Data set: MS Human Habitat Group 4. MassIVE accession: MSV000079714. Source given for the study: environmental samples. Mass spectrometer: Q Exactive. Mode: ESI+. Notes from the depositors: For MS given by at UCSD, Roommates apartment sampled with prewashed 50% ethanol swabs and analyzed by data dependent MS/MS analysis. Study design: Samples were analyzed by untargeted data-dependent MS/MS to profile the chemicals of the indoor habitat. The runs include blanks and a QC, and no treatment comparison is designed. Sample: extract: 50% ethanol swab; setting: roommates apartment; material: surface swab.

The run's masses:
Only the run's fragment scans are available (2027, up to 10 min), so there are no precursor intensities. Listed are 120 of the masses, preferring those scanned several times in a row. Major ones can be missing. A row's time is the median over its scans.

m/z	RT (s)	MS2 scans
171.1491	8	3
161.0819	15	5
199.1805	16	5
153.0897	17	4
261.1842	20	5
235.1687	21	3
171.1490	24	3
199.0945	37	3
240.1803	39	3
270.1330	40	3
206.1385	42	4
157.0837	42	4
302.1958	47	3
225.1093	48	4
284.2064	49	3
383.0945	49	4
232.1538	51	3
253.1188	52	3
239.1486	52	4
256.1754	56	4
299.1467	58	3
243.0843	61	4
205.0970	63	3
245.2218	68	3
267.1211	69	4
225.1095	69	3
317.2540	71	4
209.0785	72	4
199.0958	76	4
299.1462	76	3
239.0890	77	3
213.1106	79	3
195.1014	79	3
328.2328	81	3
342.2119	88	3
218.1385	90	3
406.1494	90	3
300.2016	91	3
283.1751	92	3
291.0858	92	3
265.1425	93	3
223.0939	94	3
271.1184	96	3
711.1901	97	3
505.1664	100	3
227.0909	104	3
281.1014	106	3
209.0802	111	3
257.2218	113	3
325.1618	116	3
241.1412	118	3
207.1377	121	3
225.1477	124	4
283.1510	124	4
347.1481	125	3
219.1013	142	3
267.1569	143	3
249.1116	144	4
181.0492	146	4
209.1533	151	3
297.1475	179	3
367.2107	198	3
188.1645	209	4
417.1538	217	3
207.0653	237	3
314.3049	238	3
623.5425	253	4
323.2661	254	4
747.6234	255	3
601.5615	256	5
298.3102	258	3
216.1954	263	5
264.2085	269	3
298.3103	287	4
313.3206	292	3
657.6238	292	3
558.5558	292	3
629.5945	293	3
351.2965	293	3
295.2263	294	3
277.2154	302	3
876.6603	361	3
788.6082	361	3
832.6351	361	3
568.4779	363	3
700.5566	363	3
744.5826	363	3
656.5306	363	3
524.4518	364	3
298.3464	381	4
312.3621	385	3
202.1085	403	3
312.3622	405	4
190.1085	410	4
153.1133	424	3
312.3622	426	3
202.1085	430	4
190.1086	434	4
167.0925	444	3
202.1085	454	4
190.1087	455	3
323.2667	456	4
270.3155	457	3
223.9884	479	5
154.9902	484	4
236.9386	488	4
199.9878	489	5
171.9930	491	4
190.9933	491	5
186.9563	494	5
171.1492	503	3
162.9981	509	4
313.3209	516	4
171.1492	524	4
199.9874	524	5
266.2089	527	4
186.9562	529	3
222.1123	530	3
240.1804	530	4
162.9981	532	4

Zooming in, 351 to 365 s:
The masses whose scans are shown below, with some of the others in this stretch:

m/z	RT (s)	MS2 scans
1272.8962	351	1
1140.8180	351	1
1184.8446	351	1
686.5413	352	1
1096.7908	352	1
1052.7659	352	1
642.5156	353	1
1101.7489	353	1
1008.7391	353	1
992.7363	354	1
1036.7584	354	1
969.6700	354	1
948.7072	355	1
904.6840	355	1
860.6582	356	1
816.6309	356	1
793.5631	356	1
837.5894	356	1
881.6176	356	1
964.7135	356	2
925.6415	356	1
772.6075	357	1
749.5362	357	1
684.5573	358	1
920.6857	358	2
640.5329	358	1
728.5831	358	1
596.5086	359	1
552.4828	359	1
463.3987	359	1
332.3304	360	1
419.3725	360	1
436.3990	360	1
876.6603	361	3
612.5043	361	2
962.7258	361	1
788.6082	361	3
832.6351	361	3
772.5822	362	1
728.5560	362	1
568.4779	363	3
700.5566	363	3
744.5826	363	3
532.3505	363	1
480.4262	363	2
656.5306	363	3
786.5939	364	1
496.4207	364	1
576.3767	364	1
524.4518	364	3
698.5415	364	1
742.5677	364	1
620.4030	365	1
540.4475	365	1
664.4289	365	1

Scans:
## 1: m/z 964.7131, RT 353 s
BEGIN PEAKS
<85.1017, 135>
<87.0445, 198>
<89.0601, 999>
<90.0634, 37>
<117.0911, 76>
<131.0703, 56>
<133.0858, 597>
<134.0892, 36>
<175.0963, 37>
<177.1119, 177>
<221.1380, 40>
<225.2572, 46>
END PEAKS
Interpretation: Ion C48H102NO17+, likely [M+NH4]+ of C48H98O17; structure open.
Annotated peaks: 225.2572 = C16H33+; 221.1380 = C10H21O5+; 177.1119 = C8H17O4+; 133.0858 = C6H13O3+; 131.0703 = C6H11O3+; 117.0911 = C6H13O2+; 89.0601 = C4H9O2+; 87.0445 = C4H7O2+; 85.1017 = C6H13+

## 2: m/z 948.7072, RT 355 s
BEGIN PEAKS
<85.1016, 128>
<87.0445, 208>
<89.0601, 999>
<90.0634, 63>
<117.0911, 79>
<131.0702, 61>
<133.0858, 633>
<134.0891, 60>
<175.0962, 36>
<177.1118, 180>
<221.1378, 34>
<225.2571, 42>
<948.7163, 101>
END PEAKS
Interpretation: By mass alone: 133.0858 C6H13O3+, 131.0702 C6H11O3+, 117.0911 C6H13O2+, 89.0601 C4H9O2+, 87.0445 C4H7O2+, 85.1016 C6H13+. Possible markers: 133.0858 (polyethylene glycol unit), 89.0601 (polyethylene glycol unit). No formula scored well. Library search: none.

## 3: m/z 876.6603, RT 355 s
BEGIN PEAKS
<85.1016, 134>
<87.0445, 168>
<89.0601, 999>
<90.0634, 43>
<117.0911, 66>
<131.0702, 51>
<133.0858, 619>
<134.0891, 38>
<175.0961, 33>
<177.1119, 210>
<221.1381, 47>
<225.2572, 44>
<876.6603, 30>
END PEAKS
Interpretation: Ion C44H94NO15+, likely [M+NH4]+ of C44H90O15; structure open. Class: Organooxygen compounds.
Annotated peaks: 876.6603 = precursor; 225.2572 = C16H33+; 221.1381 = C10H21O5+; 177.1119 = C8H17O4+; 133.0858 = C6H13O3+; 131.0702 = C6H11O3+; 117.0911 = C6H13O2+; 89.0601 = C4H9O2+; 87.0445 = C4H7O2+; 85.1016 = C6H13+
Candidates for C44H90O15 [M+NH4]+, with the chance of each: CCCCCCCCCCCCCCCCOCCOCCOCCOCCOCCOCCOCCOCCOCCOCCOCCOCCOCCOCCO, p=43%; other, p=57%

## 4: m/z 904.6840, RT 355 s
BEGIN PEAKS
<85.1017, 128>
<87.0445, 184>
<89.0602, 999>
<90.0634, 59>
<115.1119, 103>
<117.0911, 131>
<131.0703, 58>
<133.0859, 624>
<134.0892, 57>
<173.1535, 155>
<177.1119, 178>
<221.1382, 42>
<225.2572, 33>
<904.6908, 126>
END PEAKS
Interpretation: By mass alone: 173.1535 C10H21O2+, 133.0859 C6H13O3+, 131.0703 C6H11O3+, 117.0911 C6H13O2+, 115.1119 C7H15O+, 89.0602 C4H9O2+, 87.0445 C4H7O2+, 85.1017 C6H13+. Possible markers: 133.0859 (polyethylene glycol unit), 89.0602 (polyethylene glycol unit). No formula scored well. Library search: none.

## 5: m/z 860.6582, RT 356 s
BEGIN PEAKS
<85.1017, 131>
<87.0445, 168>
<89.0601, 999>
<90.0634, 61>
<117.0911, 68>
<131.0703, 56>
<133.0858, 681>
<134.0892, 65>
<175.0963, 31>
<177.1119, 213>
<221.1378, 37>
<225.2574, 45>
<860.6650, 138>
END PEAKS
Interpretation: By mass alone: 133.0858 C6H13O3+, 131.0703 C6H11O3+, 117.0911 C6H13O2+, 89.0601 C4H9O2+, 87.0445 C4H7O2+, 85.1017 C6H13+. Possible markers: 133.0858 (polyethylene glycol unit), 89.0601 (polyethylene glycol unit). No formula scored well. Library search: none.

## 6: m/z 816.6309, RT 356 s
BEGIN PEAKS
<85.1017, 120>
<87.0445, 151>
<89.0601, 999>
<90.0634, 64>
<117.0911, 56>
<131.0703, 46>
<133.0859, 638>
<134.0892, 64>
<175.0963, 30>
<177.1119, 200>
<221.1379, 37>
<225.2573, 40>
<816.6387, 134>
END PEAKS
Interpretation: By mass alone: 133.0859 C6H13O3+, 117.0911 C6H13O2+, 89.0601 C4H9O2+, 87.0445 C4H7O2+, 85.1017 C6H13+. Possible markers: 133.0859 (polyethylene glycol unit), 89.0601 (polyethylene glycol unit). No formula scored well. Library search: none.

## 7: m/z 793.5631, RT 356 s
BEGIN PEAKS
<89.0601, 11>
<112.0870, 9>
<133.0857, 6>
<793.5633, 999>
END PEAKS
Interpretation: [M+Na]+ of C40H82O13; a weak lead is CCCCCCCCCCCCCCCCOCCOCCOCCOCCOCCOCCOCCOCCOCCOCCOCCOCCO or something close to it. Class: Organooxygen compounds. This ion alone may not settle the call.
Annotated peaks: 793.5633 = precursor; 133.0857 = C6H13O3+; 89.0601 = C4H9O2+

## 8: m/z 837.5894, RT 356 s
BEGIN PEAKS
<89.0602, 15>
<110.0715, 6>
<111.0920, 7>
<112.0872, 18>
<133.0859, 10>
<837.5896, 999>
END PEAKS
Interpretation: Ion formula probably C42H86NaO14+. This ion alone may not settle the call.

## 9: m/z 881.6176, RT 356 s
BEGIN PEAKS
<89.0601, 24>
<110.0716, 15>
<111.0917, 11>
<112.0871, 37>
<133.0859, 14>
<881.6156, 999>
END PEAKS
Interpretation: Elutes with scan 3, and the two masses fit one molecule, C44H90O15, as [M+NH4]+ there and [M+Na]+ here. The ion is then C44H90NaO15+.

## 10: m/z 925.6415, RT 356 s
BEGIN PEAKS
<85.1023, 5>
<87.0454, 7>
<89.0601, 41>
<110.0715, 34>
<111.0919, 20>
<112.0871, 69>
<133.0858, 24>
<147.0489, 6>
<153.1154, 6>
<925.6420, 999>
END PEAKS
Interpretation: The ion is C46H94NaO16+. This ion alone may not settle the call.

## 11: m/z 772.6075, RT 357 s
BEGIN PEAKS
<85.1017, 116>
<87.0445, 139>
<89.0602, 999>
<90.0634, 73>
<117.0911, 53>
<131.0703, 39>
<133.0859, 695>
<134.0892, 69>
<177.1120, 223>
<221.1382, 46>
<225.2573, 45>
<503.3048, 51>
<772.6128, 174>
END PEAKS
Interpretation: By mass alone: 133.0859 C6H13O3+, 117.0911 C6H13O2+, 89.0602 C4H9O2+, 87.0445 C4H7O2+, 85.1017 C6H13+. Possible markers: 133.0859 (polyethylene glycol unit), 89.0602 (polyethylene glycol unit). No formula scored well. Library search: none.

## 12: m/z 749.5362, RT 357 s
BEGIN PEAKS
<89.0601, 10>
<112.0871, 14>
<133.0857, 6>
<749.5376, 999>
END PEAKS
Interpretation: The ion is C38H78NaO12+. Class: Organooxygen compounds. This ion alone may not settle the call.
Annotated peaks: 749.5376 = precursor; 133.0857 = C6H13O3+; 89.0601 = C4H9O2+

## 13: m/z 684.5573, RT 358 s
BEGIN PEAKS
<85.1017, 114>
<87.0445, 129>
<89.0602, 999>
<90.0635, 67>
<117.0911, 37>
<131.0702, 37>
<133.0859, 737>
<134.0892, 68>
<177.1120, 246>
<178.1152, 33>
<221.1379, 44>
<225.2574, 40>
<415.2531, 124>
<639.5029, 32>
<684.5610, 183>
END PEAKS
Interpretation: [M+NH4]+ of C36H74O10; a weak lead is CCCCCCCCCCCCCCCCCCOCCOCCOCCOCCOCCOCCOCCOCCOCCO or something close to it. Class: Organooxygen compounds.
Annotated peaks: 684.5610 = precursor; 415.2531 = C18H39O10+; 87.0445 = C4H7O2+; 85.1017 = C6H13+

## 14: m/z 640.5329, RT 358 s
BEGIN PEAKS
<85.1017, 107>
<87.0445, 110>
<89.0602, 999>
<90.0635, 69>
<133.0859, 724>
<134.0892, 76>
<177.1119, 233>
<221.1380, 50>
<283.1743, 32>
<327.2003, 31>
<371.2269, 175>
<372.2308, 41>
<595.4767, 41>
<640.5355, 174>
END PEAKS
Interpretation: [M+NH4]+ of C34H70O9; a weak lead is CCCCCCCCCCCCCCCCCCOCCOCCOCCOCCOCCOCCOCCOCCO or something close to it. Class: Organooxygen compounds.
Annotated peaks: 640.5355 = precursor; 595.4767 = C32H67O9+ (C2H7N lost); 371.2269 = C16H35O9+; 87.0445 = C4H7O2+; 85.1017 = C6H13+

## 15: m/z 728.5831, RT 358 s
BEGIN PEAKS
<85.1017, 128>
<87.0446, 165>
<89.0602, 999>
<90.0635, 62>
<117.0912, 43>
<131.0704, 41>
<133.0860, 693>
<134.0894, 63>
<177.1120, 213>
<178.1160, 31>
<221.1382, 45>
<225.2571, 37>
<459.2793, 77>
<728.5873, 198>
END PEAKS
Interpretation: [M+NH4]+ of C38H78O11; a weak lead is CCCCCCCCCCCCCCCCCCOCCOCCOCCOCCOCCOCCOCCOCCOCCOCCO or something close to it. Class: Organooxygen compounds.
Annotated peaks: 728.5873 = precursor; 459.2793 = C20H43O11+; 131.0704 = C6H11O3+; 117.0912 = C6H13O2+; 87.0446 = C4H7O2+; 85.1017 = C6H13+

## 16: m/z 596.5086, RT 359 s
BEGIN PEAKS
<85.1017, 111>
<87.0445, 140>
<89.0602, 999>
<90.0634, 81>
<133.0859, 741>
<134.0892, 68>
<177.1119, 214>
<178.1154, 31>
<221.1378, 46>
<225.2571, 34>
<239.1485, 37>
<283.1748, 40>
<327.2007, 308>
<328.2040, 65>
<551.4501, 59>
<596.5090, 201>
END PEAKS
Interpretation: [M+NH4]+ of C32H66O8; a weak lead is CCCCCCCCCCCCCCCCCCOCCOCCOCCOCCOCCOCCOCCO or something close to it.
Annotated peaks: 596.5090 = precursor; 551.4501 = C30H63O8+ (C2H7N lost); 327.2007 = C14H31O8+; 87.0445 = C4H7O2+; 85.1017 = C6H13+

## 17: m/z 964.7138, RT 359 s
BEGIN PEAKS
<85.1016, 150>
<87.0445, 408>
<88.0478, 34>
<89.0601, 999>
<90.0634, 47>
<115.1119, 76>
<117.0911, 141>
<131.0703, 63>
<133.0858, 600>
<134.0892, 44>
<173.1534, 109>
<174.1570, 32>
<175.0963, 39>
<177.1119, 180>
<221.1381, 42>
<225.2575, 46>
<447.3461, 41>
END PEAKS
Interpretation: Ion C48H102NO17+, likely [M+NH4]+ of C48H98O17; structure open.
Annotated peaks: 447.3461 = C28H47O4+; 225.2575 = C16H33+; 221.1381 = C10H21O5+; 177.1119 = C8H17O4+; 173.1534 = C10H21O2+; 133.0858 = C6H13O3+; 131.0703 = C6H11O3+; 117.0911 = C6H13O2+; 115.1119 = C7H15O+; 89.0601 = C4H9O2+; 87.0445 = C4H7O2+; 85.1016 = C6H13+

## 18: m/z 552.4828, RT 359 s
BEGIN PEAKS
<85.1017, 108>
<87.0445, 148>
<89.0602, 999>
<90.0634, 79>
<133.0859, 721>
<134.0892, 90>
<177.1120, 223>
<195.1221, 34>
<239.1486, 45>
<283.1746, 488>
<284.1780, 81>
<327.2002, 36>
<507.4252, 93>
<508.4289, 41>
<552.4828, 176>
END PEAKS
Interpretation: [M+NH4]+ of C30H62O7; a weak lead is CCCCCCCCCCCCCCCCCCOCCOCCOCCOCCOCCOCCO or something close to it. Class: Organooxygen compounds.
Annotated peaks: 552.4828 = precursor; 507.4252 = C28H59O7+ (C2H7N lost); 283.1746 = C12H27O7+; 239.1486 = C10H23O6+; 87.0445 = C4H7O2+; 85.1017 = C6H13+

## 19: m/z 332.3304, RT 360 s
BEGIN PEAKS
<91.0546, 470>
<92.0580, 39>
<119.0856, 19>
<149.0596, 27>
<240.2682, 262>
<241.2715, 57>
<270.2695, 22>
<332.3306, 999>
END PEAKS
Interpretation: The ion is C23H42N+. Class: Benzene and substituted derivatives.
Annotated peaks: 332.3306 = precursor; 240.2682 = C16H34N+ (C7H8 lost); 119.0856 = C9H11+; 91.0546 = C7H7+

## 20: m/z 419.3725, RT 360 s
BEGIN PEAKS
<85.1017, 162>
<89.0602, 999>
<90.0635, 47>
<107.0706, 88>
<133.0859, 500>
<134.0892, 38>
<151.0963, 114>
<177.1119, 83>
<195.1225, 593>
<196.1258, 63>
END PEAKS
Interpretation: [M+H]+ of C24H50O5; a weak lead is 2-[2-[2-(2-hexadecoxyethoxy)ethoxy]ethoxy]ethanol, CCCCCCCCCCCCCCCCOCCOCCOCCOCCO or something close to it. Class: Organooxygen compounds.
Annotated peaks: 195.1225 = C8H19O5+; 151.0963 = C6H15O4+; 107.0706 = C4H11O3+; 85.1017 = C6H13+

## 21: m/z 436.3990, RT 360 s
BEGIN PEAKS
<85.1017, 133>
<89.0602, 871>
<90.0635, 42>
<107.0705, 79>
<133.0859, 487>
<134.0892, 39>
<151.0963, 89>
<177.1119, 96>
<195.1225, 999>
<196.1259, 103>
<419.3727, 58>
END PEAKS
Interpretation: Elutes with scan 20, and together they fit one molecule, C24H50O5, as [M+H]+ there and [M+NH4]+ here. [M+NH4]+ of C24H50O5; a weak lead is 2-[2-[2-(2-hexadecoxyethoxy)ethoxy]ethoxy]ethanol, CCCCCCCCCCCCCCCCOCCOCCOCCOCCO or something close to it.
Annotated peaks: 419.3727 = C24H51O5+ (NH3 lost); 195.1225 = C8H19O5+; 151.0963 = C6H15O4+; 107.0705 = C4H11O3+; 85.1017 = C6H13+
Candidates for C24H50O5 [M+NH4]+, with the chance of each: 2-[2-[2-(2-hexadecoxyethoxy)ethoxy]ethoxy]ethanol, CCCCCCCCCCCCCCCCOCCOCCOCCOCCO, p=43%; other, p=57%

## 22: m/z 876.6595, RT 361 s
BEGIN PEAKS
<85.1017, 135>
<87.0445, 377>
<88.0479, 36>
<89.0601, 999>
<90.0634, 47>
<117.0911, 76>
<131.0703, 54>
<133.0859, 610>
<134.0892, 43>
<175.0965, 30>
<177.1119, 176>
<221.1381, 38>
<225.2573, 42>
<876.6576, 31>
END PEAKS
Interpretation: [M+NH4]+ of C44H90O15; a weak lead is CCCCCCCCCCCCCCCCOCCOCCOCCOCCOCCOCCOCCOCCOCCOCCOCCOCCOCCOCCO or something close to it. Class: Organooxygen compounds.
Annotated peaks: 876.6576 = precursor; 225.2573 = C16H33+; 177.1119 = C8H17O4+; 133.0859 = C6H13O3+; 131.0703 = C6H11O3+; 117.0911 = C6H13O2+; 89.0601 = C4H9O2+; 87.0445 = C4H7O2+; 85.1017 = C6H13+
Candidates for C44H90O15 [M+NH4]+, with the chance of each: CCCCCCCCCCCCCCCCOCCOCCOCCOCCOCCOCCOCCOCCOCCOCCOCCOCCOCCOCCO, p=43%; other, p=57%

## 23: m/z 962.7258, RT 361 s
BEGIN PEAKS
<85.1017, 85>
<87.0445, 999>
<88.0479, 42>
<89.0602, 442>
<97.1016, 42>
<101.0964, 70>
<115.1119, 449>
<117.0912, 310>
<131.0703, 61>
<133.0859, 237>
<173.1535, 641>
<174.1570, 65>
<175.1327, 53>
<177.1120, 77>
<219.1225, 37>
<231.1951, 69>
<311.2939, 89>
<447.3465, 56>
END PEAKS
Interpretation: By mass alone: 173.1535 C10H21O2+, 133.0859 C6H13O3+, 131.0703 C6H11O3+, 117.0912 C6H13O2+, 115.1119 C7H15O+, 101.0964 C6H13O+, 89.0602 C4H9O2+, 87.0445 C4H7O2+, 85.1017 C6H13+. Possible markers: 133.0859 (polyethylene glycol unit), 89.0602 (polyethylene glycol unit). No formula scored well. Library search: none.

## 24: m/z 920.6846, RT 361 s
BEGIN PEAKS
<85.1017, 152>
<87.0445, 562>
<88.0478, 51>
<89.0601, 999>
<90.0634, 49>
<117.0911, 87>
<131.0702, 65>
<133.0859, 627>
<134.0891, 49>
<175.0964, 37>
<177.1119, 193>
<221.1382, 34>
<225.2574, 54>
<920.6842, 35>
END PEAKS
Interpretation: [M+NH4]+ of C46H94O16; a weak lead is CCCCCCCCCCCCCCCCOCCOCCOCCOCCOCCOCCOCCOCCOCCOCCOCCOCCOCCOCCOCCO or something close to it. Class: Organooxygen compounds.
Annotated peaks: 920.6842 = precursor; 225.2574 = C16H33+; 177.1119 = C8H17O4+; 133.0859 = C6H13O3+; 131.0702 = C6H11O3+; 117.0911 = C6H13O2+; 89.0601 = C4H9O2+; 87.0445 = C4H7O2+; 85.1017 = C6H13+
Candidates for C46H94O16 [M+NH4]+, with the chance of each: CCCCCCCCCCCCCCCCOCCOCCOCCOCCOCCOCCOCCOCCOCCOCCOCCOCCOCCOCCOCCO, p=37%; other, p=63%

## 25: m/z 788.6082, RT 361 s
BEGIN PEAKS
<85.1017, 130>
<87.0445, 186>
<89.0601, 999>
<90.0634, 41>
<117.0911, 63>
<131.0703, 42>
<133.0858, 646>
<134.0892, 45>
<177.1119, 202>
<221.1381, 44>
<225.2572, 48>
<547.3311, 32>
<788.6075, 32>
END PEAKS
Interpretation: [M+NH4]+ of C40H82O13; a weak lead is CCCCCCCCCCCCCCCCOCCOCCOCCOCCOCCOCCOCCOCCOCCOCCOCCOCCO or something close to it. Class: Organooxygen compounds.
Annotated peaks: 788.6075 = precursor; 225.2572 = C16H33+; 221.1381 = C10H21O5+; 177.1119 = C8H17O4+; 133.0858 = C6H13O3+; 131.0703 = C6H11O3+; 117.0911 = C6H13O2+; 89.0601 = C4H9O2+; 87.0445 = C4H7O2+; 85.1017 = C6H13+
Candidates for C40H82O13 [M+NH4]+, with the chance of each: CCCCCCCCCCCCCCCCOCCOCCOCCOCCOCCOCCOCCOCCOCCOCCOCCOCCO, p=38%; CCCCCCCCC(CCCCCC)COCCOCCOCCOCCOCCOCCOCCOCCOCCOCCOCCOCCO, p=5%; CCCCCCCCCCCCC(CC)COCCOCCOCCOCCOCCOCCOCCOCCOCCOCCOCCOCCO, p=4%; other, p=53%

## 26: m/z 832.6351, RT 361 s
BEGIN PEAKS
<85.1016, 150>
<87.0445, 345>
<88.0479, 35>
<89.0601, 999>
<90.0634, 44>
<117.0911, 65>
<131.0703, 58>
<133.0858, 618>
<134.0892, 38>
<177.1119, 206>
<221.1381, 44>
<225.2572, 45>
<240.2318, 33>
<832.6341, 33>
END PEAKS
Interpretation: Ion C42H90NO14+, likely [M+NH4]+ of C42H86O14; structure open.
Annotated peaks: 832.6341 = precursor; 225.2572 = C16H33+; 221.1381 = C10H21O5+; 177.1119 = C8H17O4+; 133.0858 = C6H13O3+; 131.0703 = C6H11O3+; 117.0911 = C6H13O2+; 89.0601 = C4H9O2+; 87.0445 = C4H7O2+; 85.1016 = C6H13+

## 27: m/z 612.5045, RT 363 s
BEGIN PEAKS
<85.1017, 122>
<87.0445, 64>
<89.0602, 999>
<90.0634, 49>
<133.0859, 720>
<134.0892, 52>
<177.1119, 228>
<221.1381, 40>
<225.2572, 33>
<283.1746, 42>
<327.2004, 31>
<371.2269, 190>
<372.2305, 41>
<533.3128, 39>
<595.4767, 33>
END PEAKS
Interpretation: Ion C32H70NO9+, likely [M+NH4]+ of C32H66O9; structure open.
Annotated peaks: 371.2269 = C16H35O9+; 283.1746 = C12H27O7+; 87.0445 = C4H7O2+; 85.1017 = C6H13+
Candidates for C32H66O9 [M+NH4]+, with the chance of each: CCCCCCCCCCCCCCCCOCCOCCOCCOCCOCCOCCOCCOCCO, p=49%; CCCCCCCCCCCCCCC(C)OCCOCCOCCOCCOCCOCCOCCOCCO (in silico), p=3%; other, p=48%

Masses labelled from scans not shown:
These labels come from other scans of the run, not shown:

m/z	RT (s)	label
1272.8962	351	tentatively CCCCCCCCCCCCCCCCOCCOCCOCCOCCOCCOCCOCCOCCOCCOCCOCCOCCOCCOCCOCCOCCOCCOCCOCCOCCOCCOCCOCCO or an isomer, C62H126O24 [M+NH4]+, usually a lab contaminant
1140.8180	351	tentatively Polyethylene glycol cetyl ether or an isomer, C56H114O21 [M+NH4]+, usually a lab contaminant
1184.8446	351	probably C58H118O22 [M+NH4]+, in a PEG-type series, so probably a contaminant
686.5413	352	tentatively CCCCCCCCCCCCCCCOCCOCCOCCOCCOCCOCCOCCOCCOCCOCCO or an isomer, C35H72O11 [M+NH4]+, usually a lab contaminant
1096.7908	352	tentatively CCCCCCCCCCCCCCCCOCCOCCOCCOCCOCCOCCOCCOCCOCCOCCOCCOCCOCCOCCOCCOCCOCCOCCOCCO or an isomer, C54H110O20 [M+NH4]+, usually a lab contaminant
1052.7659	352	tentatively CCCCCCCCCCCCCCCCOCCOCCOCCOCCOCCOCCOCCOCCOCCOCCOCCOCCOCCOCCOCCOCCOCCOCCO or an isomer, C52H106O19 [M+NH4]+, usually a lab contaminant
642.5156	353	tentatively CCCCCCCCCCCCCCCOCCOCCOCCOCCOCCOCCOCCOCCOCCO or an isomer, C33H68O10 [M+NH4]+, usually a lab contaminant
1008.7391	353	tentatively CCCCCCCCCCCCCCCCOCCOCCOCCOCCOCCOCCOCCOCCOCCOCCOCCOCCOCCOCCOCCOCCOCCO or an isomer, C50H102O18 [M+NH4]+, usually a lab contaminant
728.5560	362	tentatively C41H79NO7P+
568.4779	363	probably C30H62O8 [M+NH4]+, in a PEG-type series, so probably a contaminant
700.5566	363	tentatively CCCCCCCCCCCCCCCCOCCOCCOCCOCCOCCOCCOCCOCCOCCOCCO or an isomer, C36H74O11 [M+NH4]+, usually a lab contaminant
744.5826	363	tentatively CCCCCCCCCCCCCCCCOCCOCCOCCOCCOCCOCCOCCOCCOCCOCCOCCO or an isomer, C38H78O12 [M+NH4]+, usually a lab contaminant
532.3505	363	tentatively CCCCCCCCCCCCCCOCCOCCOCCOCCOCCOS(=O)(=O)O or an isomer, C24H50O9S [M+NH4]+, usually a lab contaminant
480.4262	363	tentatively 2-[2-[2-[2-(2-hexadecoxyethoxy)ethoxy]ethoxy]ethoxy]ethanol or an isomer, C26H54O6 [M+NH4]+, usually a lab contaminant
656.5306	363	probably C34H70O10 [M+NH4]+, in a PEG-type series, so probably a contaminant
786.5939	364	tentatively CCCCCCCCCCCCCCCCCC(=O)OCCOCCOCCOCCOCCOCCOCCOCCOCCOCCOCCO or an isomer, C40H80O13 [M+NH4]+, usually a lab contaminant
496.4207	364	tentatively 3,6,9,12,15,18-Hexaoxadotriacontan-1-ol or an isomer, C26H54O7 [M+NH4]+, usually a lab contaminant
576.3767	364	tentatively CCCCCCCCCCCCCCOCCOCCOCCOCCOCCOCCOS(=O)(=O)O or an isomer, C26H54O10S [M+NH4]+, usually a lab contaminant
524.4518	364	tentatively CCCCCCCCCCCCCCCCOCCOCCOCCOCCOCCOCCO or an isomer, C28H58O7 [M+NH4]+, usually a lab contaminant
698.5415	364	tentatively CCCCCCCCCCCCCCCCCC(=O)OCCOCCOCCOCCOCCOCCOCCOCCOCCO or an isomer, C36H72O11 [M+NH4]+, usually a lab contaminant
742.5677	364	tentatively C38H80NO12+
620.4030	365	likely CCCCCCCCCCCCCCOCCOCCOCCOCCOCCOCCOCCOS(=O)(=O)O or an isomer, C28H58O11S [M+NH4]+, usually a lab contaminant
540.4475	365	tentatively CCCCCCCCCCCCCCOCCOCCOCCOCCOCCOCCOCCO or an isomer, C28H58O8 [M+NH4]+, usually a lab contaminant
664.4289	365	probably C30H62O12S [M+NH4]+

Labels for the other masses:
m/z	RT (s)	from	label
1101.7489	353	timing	probably [M+Na]+ of the molecule that gives 1096.7908 (C54H110O20), usually a lab contaminant
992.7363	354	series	probably a PEG-type polymer or detergent, one of a series with steps of C2H4O
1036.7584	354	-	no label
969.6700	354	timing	probably [M+Na]+ of the molecule that gives 964.7135 (C48H98O17), in a PEG-type series, so probably a contaminant
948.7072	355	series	probably a PEG-type polymer or detergent, one of a series with steps of C2H4O
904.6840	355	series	probably a PEG-type polymer or detergent, one of a series with steps of C2H4O
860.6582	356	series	probably a PEG-type polymer or detergent, one of a series with steps of C2H4O
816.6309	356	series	probably a PEG-type polymer or detergent, one of a series with steps of C2H4O
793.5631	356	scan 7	tentatively CCCCCCCCCCCCCCCCOCCOCCOCCOCCOCCOCCOCCOCCOCCOCCOCCOCCO or an isomer, C40H82O13 [M+Na]+, usually a lab contaminant
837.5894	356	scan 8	tentatively C42H86NaO14+
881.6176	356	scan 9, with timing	probably [M+Na]+ of the molecule that gives 876.6603 (C44H90O15), usually a lab contaminant
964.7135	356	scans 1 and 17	probably C48H98O17 [M+NH4]+, in a PEG-type series, so probably a contaminant
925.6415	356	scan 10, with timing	probably [M+Na]+ of the molecule that gives 920.6857 (C46H94O16), usually a lab contaminant
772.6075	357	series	probably a PEG-type polymer or detergent, one of a series with steps of C2H4O
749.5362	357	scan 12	probably C38H78NaO12+
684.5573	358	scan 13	tentatively CCCCCCCCCCCCCCCCCCOCCOCCOCCOCCOCCOCCOCCOCCOCCO or an isomer, C36H74O10 [M+NH4]+, usually a lab contaminant
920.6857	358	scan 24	tentatively CCCCCCCCCCCCCCCCOCCOCCOCCOCCOCCOCCOCCOCCOCCOCCOCCOCCOCCOCCOCCO or an isomer, C46H94O16 [M+NH4]+, usually a lab contaminant
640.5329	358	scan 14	tentatively CCCCCCCCCCCCCCCCCCOCCOCCOCCOCCOCCOCCOCCOCCO or an isomer, C34H70O9 [M+NH4]+, usually a lab contaminant
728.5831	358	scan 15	tentatively CCCCCCCCCCCCCCCCCCOCCOCCOCCOCCOCCOCCOCCOCCOCCOCCO or an isomer, C38H78O11 [M+NH4]+, usually a lab contaminant
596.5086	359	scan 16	tentatively CCCCCCCCCCCCCCCCCCOCCOCCOCCOCCOCCOCCOCCO or an isomer, C32H66O8 [M+NH4]+, usually a lab contaminant
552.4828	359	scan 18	tentatively CCCCCCCCCCCCCCCCCCOCCOCCOCCOCCOCCOCCO or an isomer, C30H62O7 [M+NH4]+, usually a lab contaminant
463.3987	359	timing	probably [M+H]+ of the molecule that gives 480.4262 (C26H54O6), usually a lab contaminant
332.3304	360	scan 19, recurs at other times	C23H42N+ (perhaps background, or a peak's tail)
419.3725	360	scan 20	tentatively 2-[2-[2-(2-hexadecoxyethoxy)ethoxy]ethoxy]ethanol or an isomer, C24H50O5 [M+H]+, usually a lab contaminant
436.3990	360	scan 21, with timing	probably [M+NH4]+ of the molecule that gives 419.3725 (C24H50O5), usually a lab contaminant
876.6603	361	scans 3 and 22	tentatively CCCCCCCCCCCCCCCCOCCOCCOCCOCCOCCOCCOCCOCCOCCOCCOCCOCCOCCOCCO or an isomer, C44H90O15 [M+NH4]+, usually a lab contaminant
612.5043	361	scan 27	probably C32H66O9 [M+NH4]+, in a PEG-type series, so probably a contaminant
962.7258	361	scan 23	no label
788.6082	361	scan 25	tentatively CCCCCCCCCCCCCCCCOCCOCCOCCOCCOCCOCCOCCOCCOCCOCCOCCOCCO or an isomer, C40H82O13 [M+NH4]+, usually a lab contaminant
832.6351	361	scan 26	probably C42H86O14 [M+NH4]+, in a PEG-type series, so probably a contaminant
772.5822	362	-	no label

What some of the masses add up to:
- At 352 s, 2 masses probably come from one molecule, tentatively CCCCCCCCCCCCCCCCOCCOCCOCCOCCOCCOCCOCCOCCOCCOCCOCCOCCOCCOCCOCCOCCOCCOCCOCCO or an isomer (C54H110O20), usually a lab contaminant: 1096.7908 [M+NH4]+ and 1101.7489 [M+Na]+.
- At 356 s, 2 masses probably come from one molecule, C48H98O17, in a PEG-type series, so probably a contaminant: 964.7135 [M+NH4]+ and 969.6700 [M+Na]+.
- At 358 s, 2 masses probably come from one molecule, tentatively CCCCCCCCCCCCCCCCOCCOCCOCCOCCOCCOCCOCCOCCOCCOCCOCCOCCOCCOCCOCCO or an isomer (C46H94O16), usually a lab contaminant: 920.6857 [M+NH4]+ and 925.6415 [M+Na]+.
- At 360 s, 2 masses probably come from one molecule, tentatively 2-[2-[2-(2-hexadecoxyethoxy)ethoxy]ethoxy]ethanol or an isomer (C24H50O5), usually a lab contaminant: 419.3725 [M+H]+ and 436.3990 [M+NH4]+.
- At 361 s, 2 masses probably come from one molecule, tentatively CCCCCCCCCCCCCCCCOCCOCCOCCOCCOCCOCCOCCOCCOCCOCCOCCOCCOCCOCCO or an isomer (C44H90O15), usually a lab contaminant: 876.6603 [M+NH4]+ and 881.6176 [M+Na]+.
- At 363 s, 2 masses probably come from one molecule, tentatively 2-[2-[2-[2-(2-hexadecoxyethoxy)ethoxy]ethoxy]ethoxy]ethanol or an isomer (C26H54O6), usually a lab contaminant: 480.4262 [M+NH4]+ and 463.3987 [M+H]+.